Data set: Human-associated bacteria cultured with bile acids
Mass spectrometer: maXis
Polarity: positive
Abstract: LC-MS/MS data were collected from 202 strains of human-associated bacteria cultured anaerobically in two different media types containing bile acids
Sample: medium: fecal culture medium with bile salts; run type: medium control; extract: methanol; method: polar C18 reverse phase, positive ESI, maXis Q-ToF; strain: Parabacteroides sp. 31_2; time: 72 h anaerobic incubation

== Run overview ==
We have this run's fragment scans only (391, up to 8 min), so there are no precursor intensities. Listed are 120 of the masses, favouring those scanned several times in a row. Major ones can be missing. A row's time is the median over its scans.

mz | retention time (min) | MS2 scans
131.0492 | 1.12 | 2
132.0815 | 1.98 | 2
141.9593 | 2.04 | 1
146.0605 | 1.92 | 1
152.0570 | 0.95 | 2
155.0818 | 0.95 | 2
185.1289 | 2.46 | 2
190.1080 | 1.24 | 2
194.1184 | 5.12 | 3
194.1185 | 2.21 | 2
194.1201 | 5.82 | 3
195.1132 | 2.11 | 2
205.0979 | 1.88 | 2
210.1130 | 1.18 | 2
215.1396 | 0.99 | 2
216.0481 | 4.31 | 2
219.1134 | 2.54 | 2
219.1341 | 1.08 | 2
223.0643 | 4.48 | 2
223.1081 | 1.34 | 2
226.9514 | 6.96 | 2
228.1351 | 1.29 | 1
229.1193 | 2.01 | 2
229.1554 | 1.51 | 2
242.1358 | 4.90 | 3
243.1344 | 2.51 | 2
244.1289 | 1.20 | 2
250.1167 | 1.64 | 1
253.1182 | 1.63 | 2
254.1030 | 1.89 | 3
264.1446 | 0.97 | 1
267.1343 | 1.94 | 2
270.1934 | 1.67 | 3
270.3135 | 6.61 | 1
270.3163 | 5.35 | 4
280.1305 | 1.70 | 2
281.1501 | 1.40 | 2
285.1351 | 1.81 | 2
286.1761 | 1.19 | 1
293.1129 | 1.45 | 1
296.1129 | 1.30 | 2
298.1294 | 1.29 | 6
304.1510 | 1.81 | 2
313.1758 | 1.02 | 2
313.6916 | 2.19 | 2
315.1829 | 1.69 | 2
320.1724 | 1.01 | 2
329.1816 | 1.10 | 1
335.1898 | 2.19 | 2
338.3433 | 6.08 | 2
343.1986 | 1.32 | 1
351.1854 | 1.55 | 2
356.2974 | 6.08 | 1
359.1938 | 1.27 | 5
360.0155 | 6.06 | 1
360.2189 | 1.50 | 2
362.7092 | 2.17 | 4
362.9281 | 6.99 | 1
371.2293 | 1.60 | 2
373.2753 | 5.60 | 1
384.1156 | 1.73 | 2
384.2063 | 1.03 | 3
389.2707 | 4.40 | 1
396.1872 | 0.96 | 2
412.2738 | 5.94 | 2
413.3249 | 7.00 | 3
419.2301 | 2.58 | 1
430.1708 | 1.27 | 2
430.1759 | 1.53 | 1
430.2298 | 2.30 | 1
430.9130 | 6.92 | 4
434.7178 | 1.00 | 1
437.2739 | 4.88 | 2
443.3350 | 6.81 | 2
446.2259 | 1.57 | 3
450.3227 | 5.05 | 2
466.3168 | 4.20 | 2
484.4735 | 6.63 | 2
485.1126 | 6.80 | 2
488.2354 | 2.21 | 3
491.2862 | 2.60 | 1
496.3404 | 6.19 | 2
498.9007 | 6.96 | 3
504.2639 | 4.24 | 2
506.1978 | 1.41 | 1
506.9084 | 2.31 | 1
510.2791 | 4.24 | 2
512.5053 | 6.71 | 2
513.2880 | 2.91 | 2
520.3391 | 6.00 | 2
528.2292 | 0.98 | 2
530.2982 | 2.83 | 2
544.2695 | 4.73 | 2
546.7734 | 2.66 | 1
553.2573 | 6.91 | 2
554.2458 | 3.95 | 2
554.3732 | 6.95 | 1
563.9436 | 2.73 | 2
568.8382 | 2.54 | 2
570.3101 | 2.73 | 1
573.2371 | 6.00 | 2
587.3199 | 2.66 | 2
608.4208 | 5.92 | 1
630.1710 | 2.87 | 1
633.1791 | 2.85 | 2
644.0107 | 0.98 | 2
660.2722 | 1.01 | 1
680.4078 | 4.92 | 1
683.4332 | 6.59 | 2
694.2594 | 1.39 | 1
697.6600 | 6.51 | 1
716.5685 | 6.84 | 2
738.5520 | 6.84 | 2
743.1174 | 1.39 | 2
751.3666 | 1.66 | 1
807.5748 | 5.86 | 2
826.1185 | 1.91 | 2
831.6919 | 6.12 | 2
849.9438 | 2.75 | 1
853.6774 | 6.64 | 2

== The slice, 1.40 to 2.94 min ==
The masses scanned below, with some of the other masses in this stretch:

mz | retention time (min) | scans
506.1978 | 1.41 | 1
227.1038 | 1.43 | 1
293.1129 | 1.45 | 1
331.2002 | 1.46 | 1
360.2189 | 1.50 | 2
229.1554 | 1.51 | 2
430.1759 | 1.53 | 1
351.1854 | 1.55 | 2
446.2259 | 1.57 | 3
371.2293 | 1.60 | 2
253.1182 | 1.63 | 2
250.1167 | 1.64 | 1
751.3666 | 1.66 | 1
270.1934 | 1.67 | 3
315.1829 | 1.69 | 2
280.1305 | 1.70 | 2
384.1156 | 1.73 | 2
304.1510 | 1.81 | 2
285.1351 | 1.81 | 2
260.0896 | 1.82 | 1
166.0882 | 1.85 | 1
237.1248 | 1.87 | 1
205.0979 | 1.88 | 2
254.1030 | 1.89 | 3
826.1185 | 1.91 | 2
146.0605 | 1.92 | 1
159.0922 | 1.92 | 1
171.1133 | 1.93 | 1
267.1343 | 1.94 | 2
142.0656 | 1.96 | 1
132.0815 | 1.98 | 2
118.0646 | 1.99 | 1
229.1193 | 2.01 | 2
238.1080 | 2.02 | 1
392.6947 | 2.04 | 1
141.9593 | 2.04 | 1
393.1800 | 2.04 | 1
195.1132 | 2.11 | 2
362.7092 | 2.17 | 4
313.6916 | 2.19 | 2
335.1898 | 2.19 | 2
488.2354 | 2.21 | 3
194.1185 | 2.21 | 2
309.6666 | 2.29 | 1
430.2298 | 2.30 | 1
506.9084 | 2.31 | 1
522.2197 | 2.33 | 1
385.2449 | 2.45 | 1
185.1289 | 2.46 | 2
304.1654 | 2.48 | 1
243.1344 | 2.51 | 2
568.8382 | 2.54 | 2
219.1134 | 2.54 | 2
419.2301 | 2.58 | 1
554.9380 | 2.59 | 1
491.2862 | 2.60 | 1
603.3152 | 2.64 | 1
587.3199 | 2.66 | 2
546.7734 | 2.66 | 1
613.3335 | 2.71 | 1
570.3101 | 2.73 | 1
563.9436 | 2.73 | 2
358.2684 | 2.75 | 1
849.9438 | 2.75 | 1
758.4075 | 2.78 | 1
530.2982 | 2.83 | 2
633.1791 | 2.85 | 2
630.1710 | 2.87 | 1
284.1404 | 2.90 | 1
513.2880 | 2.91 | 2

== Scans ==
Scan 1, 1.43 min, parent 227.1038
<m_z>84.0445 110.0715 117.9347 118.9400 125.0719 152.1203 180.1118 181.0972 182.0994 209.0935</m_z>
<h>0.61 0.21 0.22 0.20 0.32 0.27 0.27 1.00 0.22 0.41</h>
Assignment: Ion formula C10H15N2O4+; adduct and structure open. This scan alone may not settle the call.

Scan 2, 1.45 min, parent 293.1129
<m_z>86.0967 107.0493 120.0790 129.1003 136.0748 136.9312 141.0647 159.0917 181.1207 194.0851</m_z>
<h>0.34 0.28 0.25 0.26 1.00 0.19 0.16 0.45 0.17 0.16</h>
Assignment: Tentative composition C14H17N2O5+. This scan alone may not settle the call.

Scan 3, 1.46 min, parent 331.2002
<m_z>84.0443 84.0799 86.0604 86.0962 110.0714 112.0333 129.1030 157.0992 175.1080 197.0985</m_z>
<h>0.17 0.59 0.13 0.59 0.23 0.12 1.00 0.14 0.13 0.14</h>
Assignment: Fragments with one fitting formula: 129.1030 C6H13N2O+, 86.0962 C5H12N+, 86.0604 C4H8NO+, 84.0799 C5H10N+, 84.0443 C4H6NO+. Often a marker: 86.0962 (leucine or isoleucine immonium), 84.0799 (lysine or pipecolate immonium), 84.0443 (glutamate or glutamine fragment); isomers are possible.

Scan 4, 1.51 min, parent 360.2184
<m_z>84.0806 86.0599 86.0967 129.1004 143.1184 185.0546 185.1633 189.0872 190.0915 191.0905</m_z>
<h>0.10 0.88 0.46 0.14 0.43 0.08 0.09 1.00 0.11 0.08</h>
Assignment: Tentative composition C21H30NO4+. This scan alone may not settle the call.

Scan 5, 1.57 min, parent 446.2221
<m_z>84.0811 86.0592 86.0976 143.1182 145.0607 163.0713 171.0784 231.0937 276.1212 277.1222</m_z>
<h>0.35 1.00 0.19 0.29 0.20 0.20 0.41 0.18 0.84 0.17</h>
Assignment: Tentative composition C18H32N5O8+. This scan alone may not settle the call. (p = 0.66).
Assigned peaks:
m/z 231.0937 C4H15N4O7+
m/z 171.0784 C10H9N3+•
m/z 163.0713 C5H11N2O4+
m/z 145.0607 C5H9N2O3+
m/z 143.1182 C7H15N2O+
m/z 86.0592 C4H8NO+
m/z 84.0811 C5H10N+

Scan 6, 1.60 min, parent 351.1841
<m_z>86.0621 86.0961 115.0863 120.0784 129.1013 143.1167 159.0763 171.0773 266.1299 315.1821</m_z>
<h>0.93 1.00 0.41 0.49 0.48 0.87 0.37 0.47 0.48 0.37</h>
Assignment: Tentative composition C19H28ClN2O2+. This scan alone may not settle the call. Some main peaks are unassigned, so the spectrum may be mixed.

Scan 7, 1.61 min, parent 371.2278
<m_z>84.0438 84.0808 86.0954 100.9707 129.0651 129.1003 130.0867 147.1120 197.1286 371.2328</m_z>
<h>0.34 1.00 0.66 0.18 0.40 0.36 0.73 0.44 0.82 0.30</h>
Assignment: Ion formula C17H31N4O5+; adduct and structure open. This scan alone may not settle the call. (p = 0.96).
Assigned peaks:
m/z 371.2328 precursor
m/z 197.1286 C10H17N2O2+
m/z 147.1120 C6H15N2O2+
m/z 130.0867 C6H12NO2+
m/z 129.0651 C5H9N2O2+
m/z 84.0808 C5H10N+
m/z 84.0438 C4H6NO+

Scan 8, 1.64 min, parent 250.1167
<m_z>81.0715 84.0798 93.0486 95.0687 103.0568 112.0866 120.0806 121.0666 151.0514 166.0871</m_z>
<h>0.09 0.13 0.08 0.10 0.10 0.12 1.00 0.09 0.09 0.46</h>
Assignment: Likely formula C10H17N3O3 ([M+Na]+, ion C10H17N3NaO3+). Another ion of the same compound would help confirm this. (p = 0.72).
Assigned peaks:
m/z 166.0871 C9H12NO2+
m/z 120.0806 C8H10N+
m/z 112.0866 C5H10N3+
m/z 84.0798 C5H10N+

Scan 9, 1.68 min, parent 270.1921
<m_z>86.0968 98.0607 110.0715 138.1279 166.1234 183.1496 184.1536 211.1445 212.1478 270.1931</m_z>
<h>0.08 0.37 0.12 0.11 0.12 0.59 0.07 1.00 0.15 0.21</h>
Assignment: [M+H]+ of C12H23N5O2; a weak lead is cyclo(L-Leu-Arg), CC(C)CC1NC(=O)C(CCCNC(=N)N)NC1=O or something close to it. (p = 0.51).
Structure candidates for C12H23N5O2 [M+H]+, most likely first:
cyclo(L-Leu-Arg), CC(C)CC1NC(=O)C(CCCNC(=N)N)NC1=O 0.44
CCC(C)C1NC(=O)C(CCCNC(=N)N)NC1=O (in silico) 0.07
not listed 0.49
Assigned peaks:
m/z 270.1931 precursor
m/z 211.1445 C11H19N2O2+
m/z 183.1496 C10H19N2O+
m/z 166.1234 C10H16NO+
m/z 138.1279 C9H16N+
m/z 110.0715 C5H8N3+
m/z 98.0607 C5H8NO+
m/z 86.0968 C5H12N+

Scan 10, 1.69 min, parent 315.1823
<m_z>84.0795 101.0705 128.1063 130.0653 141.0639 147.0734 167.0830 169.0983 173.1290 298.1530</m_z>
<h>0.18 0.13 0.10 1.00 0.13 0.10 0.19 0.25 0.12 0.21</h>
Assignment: Likely formula C17H22N4O2 ([M+H]+, ion C17H23N4O2+). This scan alone may not settle the call. (p = 0.74).
Assigned peaks:
m/z 173.1290 C8H17N2O2+
m/z 130.0653 C9H8N+
m/z 128.1063 C7H14NO+
m/z 101.0705 C4H9N2O+

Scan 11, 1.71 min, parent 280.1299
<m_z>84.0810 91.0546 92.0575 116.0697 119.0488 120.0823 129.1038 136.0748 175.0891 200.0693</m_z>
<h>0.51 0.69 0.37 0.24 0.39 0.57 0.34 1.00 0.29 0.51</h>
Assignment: [M+H]+ of C13H17N3O4; a weak lead is asparaginyl-phenylalanine, NC(=O)CC(N)C(=O)NC(Cc1ccccc1)C(=O)O or something close to it. This scan alone may not settle the call. (p = 0.67).
Structure candidates for C13H17N3O4 [M+H]+, most likely first:
asparaginyl-phenylalanine, NC(=O)CC(N)C(=O)NC(Cc1ccccc1)C(=O)O 0.25
NC(=O)C(Cc1ccccc1)NC(=O)C(N)CC(=O)O 0.08
Phe-Asn, NC(=O)CC(NC(=O)C(N)Cc1ccccc1)C(=O)O 0.03
not listed 0.64
Assigned peaks:
m/z 136.0748 C8H10NO+
m/z 119.0488 C8H7O+
m/z 116.0697 C5H10NO2+
m/z 91.0546 C7H7+
m/z 84.0810 C5H10N+

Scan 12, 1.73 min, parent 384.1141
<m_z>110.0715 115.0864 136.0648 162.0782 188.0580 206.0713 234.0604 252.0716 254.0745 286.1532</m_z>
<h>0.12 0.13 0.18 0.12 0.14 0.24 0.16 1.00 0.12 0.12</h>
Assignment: [M+H]+ of C14H17N5O8; best candidate, uncertain: S-N6-succinyladenosine, O=C(O)CC(Nc1ncnc2c1ncn2C1OC(CO)C(O)C1O)C(=O)O. (p = 0.51).
Structure candidates for C14H17N5O8 [M+H]+, most likely first:
S-N6-succinyladenosine, O=C(O)CC(Nc1ncnc2c1ncn2C1OC(CO)C(O)C1O)C(=O)O 0.51
not listed 0.49
Assigned peaks:
m/z 234.0604 C8H12NO7+
m/z 206.0713 C13H8N3+
m/z 188.0580 C10H8N2O2+•
m/z 162.0782 C7H8N5+
m/z 115.0864 C5H11N2O+
m/z 110.0715 C5H8N3+

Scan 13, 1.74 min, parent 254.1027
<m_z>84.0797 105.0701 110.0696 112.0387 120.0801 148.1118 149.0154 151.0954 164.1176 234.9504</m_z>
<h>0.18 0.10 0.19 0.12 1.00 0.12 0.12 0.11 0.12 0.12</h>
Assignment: Tentative composition C12H16NO5+. (p = 0.55).
Assigned peaks:
m/z 148.1118 C10H14N+
m/z 120.0801 C8H10N+
m/z 112.0387 C5H6NO2+
m/z 105.0701 C8H9+

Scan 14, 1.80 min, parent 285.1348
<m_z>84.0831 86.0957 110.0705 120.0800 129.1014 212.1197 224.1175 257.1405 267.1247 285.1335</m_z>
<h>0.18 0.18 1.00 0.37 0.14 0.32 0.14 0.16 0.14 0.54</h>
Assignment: Likely formula C15H16N4O2 ([M+H]+, ion C15H17N4O2+). This scan alone may not settle the call. (p = 0.75).
Structure candidates for C15H16N4O2 [M+H]+, most likely first:
CYCLO(-HIS-PHE), O=C1NC(Cc2cnc[nH]2)C(=O)NC1Cc1ccccc1 0.28
not listed 0.72
Assigned peaks:
m/z 285.1335 precursor
m/z 267.1247 C15H15N4O+
m/z 257.1405 C14H17N4O+
m/z 224.1175 C14H14N3+
m/z 120.0800 C8H10N+
m/z 110.0705 C5H8N3+
m/z 86.0957 C5H12N+

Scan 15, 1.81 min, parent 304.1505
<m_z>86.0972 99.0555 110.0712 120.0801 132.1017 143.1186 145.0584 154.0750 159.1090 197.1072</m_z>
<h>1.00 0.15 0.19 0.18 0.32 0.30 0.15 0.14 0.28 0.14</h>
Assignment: Tentative composition C12H22N3O6+. (p = 0.57).
Structure candidates for C12H21N3O6 [M+H]+, most likely first:
Asp-Gly-Ile, CCC(C)C(NC(=O)CNC(=O)C(N)CC(=O)O)C(=O)O 0.14
Asp-Gly-Leu, CC(C)CC(NC(=O)CNC(=O)C(N)CC(=O)O)C(=O)O 0.08
Gly-Asp-Ile, CCC(C)C(NC(=O)C(CC(=O)O)NC(=O)CN)C(=O)O 0.08
Gly-Asp-Leu, CC(C)CC(NC(=O)C(CC(=O)O)NC(=O)CN)C(=O)O 0.07
Leu-Gly-Asp, CC(C)CC(N)C(=O)NCC(=O)NC(CC(=O)O)C(=O)O 0.03
not listed 0.60
Assigned peaks:
m/z 143.1186 C7H15N2O+
m/z 132.1017 C6H14NO2+
m/z 120.0801 C8H10N+
m/z 110.0712 C5H8N3+
m/z 99.0555 C4H7N2O+
m/z 86.0972 C5H12N+

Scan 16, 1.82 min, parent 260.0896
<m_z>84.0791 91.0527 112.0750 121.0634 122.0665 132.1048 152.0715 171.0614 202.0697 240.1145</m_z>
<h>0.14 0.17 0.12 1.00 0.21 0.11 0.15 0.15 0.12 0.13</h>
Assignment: Tentative composition C12H15NNaO4+. This scan alone may not settle the call.

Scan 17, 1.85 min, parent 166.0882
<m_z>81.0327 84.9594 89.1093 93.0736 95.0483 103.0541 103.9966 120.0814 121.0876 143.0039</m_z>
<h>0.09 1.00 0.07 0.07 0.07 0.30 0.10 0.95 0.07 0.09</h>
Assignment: Fragments with one fitting formula: 120.0814 C8H10N+. Often a marker: 120.0814 (phenylalanine immonium); isomers are possible.

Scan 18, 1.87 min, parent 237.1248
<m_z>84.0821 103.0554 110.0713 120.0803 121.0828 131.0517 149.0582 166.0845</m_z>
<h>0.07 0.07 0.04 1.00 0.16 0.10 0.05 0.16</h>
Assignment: Likely formula C12H16N2O3 ([M+H]+, ion C12H17N2O3+). This scan alone may not settle the call. (p = 0.87).
Structure candidates for C12H16N2O3 [M+H]+, most likely first:
Ala-phe, CC(N)C(=O)NC(Cc1ccccc1)C(=O)O 0.14
not listed 0.86
Assigned peaks:
m/z 120.0803 C8H10N+

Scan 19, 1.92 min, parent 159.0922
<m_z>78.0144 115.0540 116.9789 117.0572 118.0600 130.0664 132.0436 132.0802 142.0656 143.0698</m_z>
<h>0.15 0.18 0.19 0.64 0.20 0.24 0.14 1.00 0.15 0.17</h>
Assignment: Likely formula C10H10N2 ([M+H]+, ion C10H11N2+). This scan alone may not settle the call. (p = 0.90).
Structure candidates for C10H10N2 [M+H]+, most likely first:
1,2,3,4-tetrahydropyrrolo[2,3-b]indole, c1ccc2c3c([nH]c2c1)NCC3 0.26
4-(1H-pyridin-4-ylidene)-1H-pyridine, C1=CC(=C2C=CNC=C2)C=CN1 0.06
3-(aziridin-2-yl)-1H-indole, c1ccc2c(C3CN3)c[nH]c2c1 0.04
1,2,3,4-tetrahydropyrrolo[3,4-b]indole, c1ccc2c3c([nH]c2c1)CNC3 0.04
2-(1H-indol-3-yl)ethanimine, N=CCc1c[nH]c2ccccc12 0.03
not listed 0.57
Assigned peaks:
m/z 142.0656 C10H8N+
m/z 132.0802 C9H10N+
m/z 117.0572 C8H7N+•
m/z 115.0540 C9H7+

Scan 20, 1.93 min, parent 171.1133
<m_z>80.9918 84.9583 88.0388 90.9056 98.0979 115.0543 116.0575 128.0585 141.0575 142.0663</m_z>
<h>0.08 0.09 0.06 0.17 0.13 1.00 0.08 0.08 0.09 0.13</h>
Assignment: Tentative composition C8H15N2O2+. Some main peaks are unassigned, so the spectrum may be mixed.

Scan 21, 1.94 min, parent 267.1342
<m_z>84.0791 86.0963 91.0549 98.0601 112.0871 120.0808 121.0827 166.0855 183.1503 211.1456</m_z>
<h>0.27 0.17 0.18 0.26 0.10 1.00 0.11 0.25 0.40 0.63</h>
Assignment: [M+H]+ of C13H18N2O4; a weak lead is H-Thr-Phe-OH, CC(O)C(N)C(=O)NC(Cc1ccccc1)C(=O)O or something close to it. (p = 0.58).
Structure candidates for C13H18N2O4 [M+H]+, most likely first:
H-Thr-Phe-OH, CC(O)C(N)C(=O)NC(Cc1ccccc1)C(=O)O 0.12
2-(2-hydroxypropylcarbamoylamino)-3-phenylpropanoic acid, CC(O)CNC(=O)NC(Cc1ccccc1)C(=O)O 0.05
not listed 0.83
Assigned peaks:
m/z 166.0855 C9H12NO2+
m/z 120.0808 C8H10N+
m/z 98.0601 C5H8NO+
m/z 91.0549 C7H7+
m/z 86.0963 C5H12N+

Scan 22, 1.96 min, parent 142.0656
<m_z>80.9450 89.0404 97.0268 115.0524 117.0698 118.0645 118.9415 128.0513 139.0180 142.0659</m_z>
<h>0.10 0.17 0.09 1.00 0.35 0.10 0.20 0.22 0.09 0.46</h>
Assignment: Elutes with scan 19, and the two masses fit one molecule, C10H10N2, as [M+H]+ there and [M+H-NH3]+ here. The ion is then C10H8N+.

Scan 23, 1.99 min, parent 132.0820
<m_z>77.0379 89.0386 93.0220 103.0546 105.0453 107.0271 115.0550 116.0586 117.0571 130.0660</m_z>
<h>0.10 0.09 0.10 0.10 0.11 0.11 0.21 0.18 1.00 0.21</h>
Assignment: Losses from the precursor: NH3 to 115.0550. Fragments with one fitting formula: 130.0660 C9H8N+, 115.0550 C9H7+, 103.0546 C8H7+, 89.0386 C7H5+, 77.0379 C6H5+. Often a marker: 130.0660 (indole methylene); isomers are possible.

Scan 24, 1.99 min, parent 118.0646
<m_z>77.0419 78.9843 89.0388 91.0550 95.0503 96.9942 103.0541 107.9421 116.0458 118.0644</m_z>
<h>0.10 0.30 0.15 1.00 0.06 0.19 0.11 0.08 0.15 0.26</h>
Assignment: Ion formula C8H8N+; adduct and structure open. This scan alone may not settle the call. (p = 0.98).
Assigned peaks:
m/z 118.0644 precursor
m/z 91.0550 C7H7+
m/z 89.0388 C7H5+

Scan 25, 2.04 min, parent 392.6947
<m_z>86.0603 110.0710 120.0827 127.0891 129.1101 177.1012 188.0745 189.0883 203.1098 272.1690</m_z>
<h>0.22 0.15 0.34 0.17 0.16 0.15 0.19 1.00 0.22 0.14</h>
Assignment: Fragments with one fitting formula: 110.0710 C5H8N3+, 86.0603 C4H8NO+. Often a marker: 110.0710 (histidine immonium); isomers are possible.

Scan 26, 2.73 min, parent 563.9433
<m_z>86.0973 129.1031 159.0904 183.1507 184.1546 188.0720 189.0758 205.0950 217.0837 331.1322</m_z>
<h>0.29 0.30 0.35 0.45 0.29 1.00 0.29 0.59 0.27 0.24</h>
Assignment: Fragments with one fitting formula: 129.1031 C6H13N2O+, 86.0973 C5H12N+. Often a marker: 86.0973 (leucine or isoleucine immonium); isomers are possible.

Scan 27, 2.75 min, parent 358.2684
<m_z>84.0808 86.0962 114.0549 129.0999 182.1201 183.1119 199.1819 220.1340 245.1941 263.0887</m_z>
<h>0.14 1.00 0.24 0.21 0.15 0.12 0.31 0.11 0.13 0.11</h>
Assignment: Ion formula C18H36N3O4+; adduct and structure open. This scan alone may not settle the call. (p = 0.91).
Structure candidates for C18H35N3O4 [M+H]+, most likely first:
Leu-leu-leu, CC(C)CC(N)C(=O)NC(CC(C)C)C(=O)NC(CC(C)C)C(=O)O 0.29
Ile-Ile-Ile, CCC(C)C(N)C(=O)NC(C(=O)NC(C(=O)O)C(C)CC)C(C)CC 0.09
Leu-Ile-Ile, CCC(C)C(NC(=O)C(NC(=O)C(N)CC(C)C)C(C)CC)C(=O)O 0.05
Leu-Leu-Ile, CCC(C)C(NC(=O)C(CC(C)C)NC(=O)C(N)CC(C)C)C(=O)O 0.04
Ile-Ile-Leu, CCC(C)C(N)C(=O)NC(C(=O)NC(CC(C)C)C(=O)O)C(C)CC 0.03
not listed 0.50
Assigned peaks:
m/z 183.1119 C9H15N2O2+
m/z 114.0549 C5H8NO2+
m/z 86.0962 C5H12N+
m/z 84.0808 C5H10N+

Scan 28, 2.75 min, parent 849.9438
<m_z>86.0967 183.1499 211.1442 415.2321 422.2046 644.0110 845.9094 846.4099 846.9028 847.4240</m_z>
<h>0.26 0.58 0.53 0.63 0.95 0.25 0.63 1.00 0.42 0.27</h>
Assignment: Fragments with one fitting formula: 86.0967 C5H12N+. Often a marker: 86.0967 (leucine or isoleucine immonium); isomers are possible.

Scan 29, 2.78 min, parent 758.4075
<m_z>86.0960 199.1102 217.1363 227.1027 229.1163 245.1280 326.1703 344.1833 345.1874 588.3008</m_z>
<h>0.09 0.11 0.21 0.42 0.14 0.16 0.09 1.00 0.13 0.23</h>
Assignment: Likely formula C37H55N7O10 ([M+H]+, ion C37H56N7O10+). (p = 0.76).
Structure candidates for C37H55N7O10 [M+H]+, most likely first:
CC(NC(=O)C(N)C(C)C)C(=O)N1CCCC1C(=O)NC(Cc1ccccc1)C(=O)N1CCCC1C(=O)NC(CCC(=O)O)C(=O)NC(C(=O)O)C(C)C (in silico) 0.15
not listed 0.85
Assigned peaks:
m/z 326.1703 C15H24N3O5+
m/z 245.1280 C14H17N2O2+
m/z 229.1163 C8H15N5O3+•
m/z 199.1102 C12H13N3+•
m/z 86.0960 C5H12N+

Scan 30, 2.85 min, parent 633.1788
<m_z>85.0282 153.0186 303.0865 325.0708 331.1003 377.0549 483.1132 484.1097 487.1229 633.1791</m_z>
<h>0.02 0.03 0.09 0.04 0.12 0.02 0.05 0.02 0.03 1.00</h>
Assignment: Losses from the precursor: C6H10O4 to 487.1229. Fragments with one fitting formula: 85.0282 C4H5O2+.

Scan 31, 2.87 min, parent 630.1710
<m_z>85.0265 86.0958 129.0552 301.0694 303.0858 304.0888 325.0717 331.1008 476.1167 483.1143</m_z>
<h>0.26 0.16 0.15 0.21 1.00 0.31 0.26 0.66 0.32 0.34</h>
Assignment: Fragments with one fitting formula: 129.0552 C6H9O3+, 86.0958 C5H12N+. Often a marker: 86.0958 (leucine or isoleucine immonium); isomers are possible.

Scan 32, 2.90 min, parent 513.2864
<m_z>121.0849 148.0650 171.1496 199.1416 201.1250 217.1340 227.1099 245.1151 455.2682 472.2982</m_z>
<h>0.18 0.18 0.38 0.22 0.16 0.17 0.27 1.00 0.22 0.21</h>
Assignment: Fragments with one fitting formula: 171.1496 C9H19N2O+.

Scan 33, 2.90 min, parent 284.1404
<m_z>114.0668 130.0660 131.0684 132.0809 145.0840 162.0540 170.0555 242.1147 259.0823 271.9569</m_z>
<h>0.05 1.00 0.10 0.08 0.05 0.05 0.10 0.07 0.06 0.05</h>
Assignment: [M+H]+ of C16H17N3O2; a weak lead is cyclo(L-Trp-L-Pro), O=C1NC(Cc2c[nH]c3ccccc23)C(=O)N2CCCC12 or something close to it. (p = 0.56). Likely class: Indoles and derivatives.
Assigned peaks:
m/z 162.0540 C9H8NO2+
m/z 132.0809 C9H10N+
m/z 130.0660 C9H8N+
m/z 114.0668 C4H8N3O+

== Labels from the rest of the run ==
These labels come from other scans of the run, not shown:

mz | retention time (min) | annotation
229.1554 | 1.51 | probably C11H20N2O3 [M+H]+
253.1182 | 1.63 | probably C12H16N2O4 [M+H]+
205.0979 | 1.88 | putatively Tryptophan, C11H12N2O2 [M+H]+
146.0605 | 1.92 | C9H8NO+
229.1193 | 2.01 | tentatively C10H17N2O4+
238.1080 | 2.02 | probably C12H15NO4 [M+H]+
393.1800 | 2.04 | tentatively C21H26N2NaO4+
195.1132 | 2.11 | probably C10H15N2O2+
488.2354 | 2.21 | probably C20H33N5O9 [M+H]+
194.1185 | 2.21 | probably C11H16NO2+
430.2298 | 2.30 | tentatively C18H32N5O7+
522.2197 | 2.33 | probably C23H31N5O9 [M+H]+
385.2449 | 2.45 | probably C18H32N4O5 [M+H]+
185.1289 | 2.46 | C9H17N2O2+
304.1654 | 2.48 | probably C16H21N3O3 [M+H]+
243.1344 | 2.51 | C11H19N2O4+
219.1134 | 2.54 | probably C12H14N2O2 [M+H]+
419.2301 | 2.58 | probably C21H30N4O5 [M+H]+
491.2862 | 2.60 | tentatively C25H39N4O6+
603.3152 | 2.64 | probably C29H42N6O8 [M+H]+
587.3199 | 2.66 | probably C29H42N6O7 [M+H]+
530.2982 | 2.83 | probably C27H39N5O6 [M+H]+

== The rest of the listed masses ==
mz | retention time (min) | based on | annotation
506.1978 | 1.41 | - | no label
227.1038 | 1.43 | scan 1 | probably C10H15N2O4+
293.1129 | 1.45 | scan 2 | tentatively C14H17N2O5+
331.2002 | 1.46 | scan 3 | no label
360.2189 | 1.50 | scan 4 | tentatively C21H30NO4+
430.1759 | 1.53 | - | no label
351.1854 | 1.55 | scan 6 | tentatively C19H28ClN2O2+ (the spectrum may be mixed)
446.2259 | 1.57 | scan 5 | tentatively C18H32N5O8+
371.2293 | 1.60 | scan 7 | probably C17H31N4O5+
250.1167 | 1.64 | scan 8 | probably C10H17N3O3 [M+Na]+
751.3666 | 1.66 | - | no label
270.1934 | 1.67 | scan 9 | tentatively cyclo(L-Leu-Arg) or an isomer, C12H23N5O2 [M+H]+
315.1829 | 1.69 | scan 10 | probably C17H22N4O2 [M+H]+
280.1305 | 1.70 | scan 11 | tentatively asparaginyl-phenylalanine or an isomer, C13H17N3O4 [M+H]+
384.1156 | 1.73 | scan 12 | tentatively S-N6-succinyladenosine, C14H17N5O8 [M+H]+
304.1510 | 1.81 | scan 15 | tentatively C12H22N3O6+
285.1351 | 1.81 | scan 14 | probably C15H16N4O2 [M+H]+
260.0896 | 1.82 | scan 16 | tentatively C12H15NNaO4+
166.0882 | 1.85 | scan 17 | no label
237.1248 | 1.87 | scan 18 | probably C12H16N2O3 [M+H]+
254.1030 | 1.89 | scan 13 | tentatively C12H16NO5+
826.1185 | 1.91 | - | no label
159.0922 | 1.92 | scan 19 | probably C10H10N2 [M+H]+
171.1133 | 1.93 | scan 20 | tentatively C8H15N2O2+ (the spectrum may be mixed)
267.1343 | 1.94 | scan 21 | tentatively H-Thr-Phe-OH or an isomer, C13H18N2O4 [M+H]+
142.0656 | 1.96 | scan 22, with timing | probably [M+H-NH3]+ of the molecule that gives 159.0922 (C10H10N2)
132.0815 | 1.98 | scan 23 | no label
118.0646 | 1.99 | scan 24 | probably C8H8N+
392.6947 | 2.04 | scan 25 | no label
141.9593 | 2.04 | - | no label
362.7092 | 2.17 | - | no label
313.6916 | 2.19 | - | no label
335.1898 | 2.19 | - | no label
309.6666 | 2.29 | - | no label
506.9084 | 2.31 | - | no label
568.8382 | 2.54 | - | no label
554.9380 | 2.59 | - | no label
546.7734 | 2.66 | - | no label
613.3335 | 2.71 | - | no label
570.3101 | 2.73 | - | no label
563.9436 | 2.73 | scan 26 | no label
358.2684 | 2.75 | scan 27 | probably C18H36N3O4+
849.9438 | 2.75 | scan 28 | no label
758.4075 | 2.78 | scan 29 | probably C37H55N7O10 [M+H]+
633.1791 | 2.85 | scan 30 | no label
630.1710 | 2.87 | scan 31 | no label
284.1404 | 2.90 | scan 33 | tentatively cyclo(L-Trp-L-Pro) or an isomer, C16H17N3O2 [M+H]+
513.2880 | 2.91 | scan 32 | no label

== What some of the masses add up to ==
- At 1.92 min, 2 masses probably come from one molecule, C10H10N2: 159.0922 [M+H]+ and 142.0656 [M+H-NH3]+.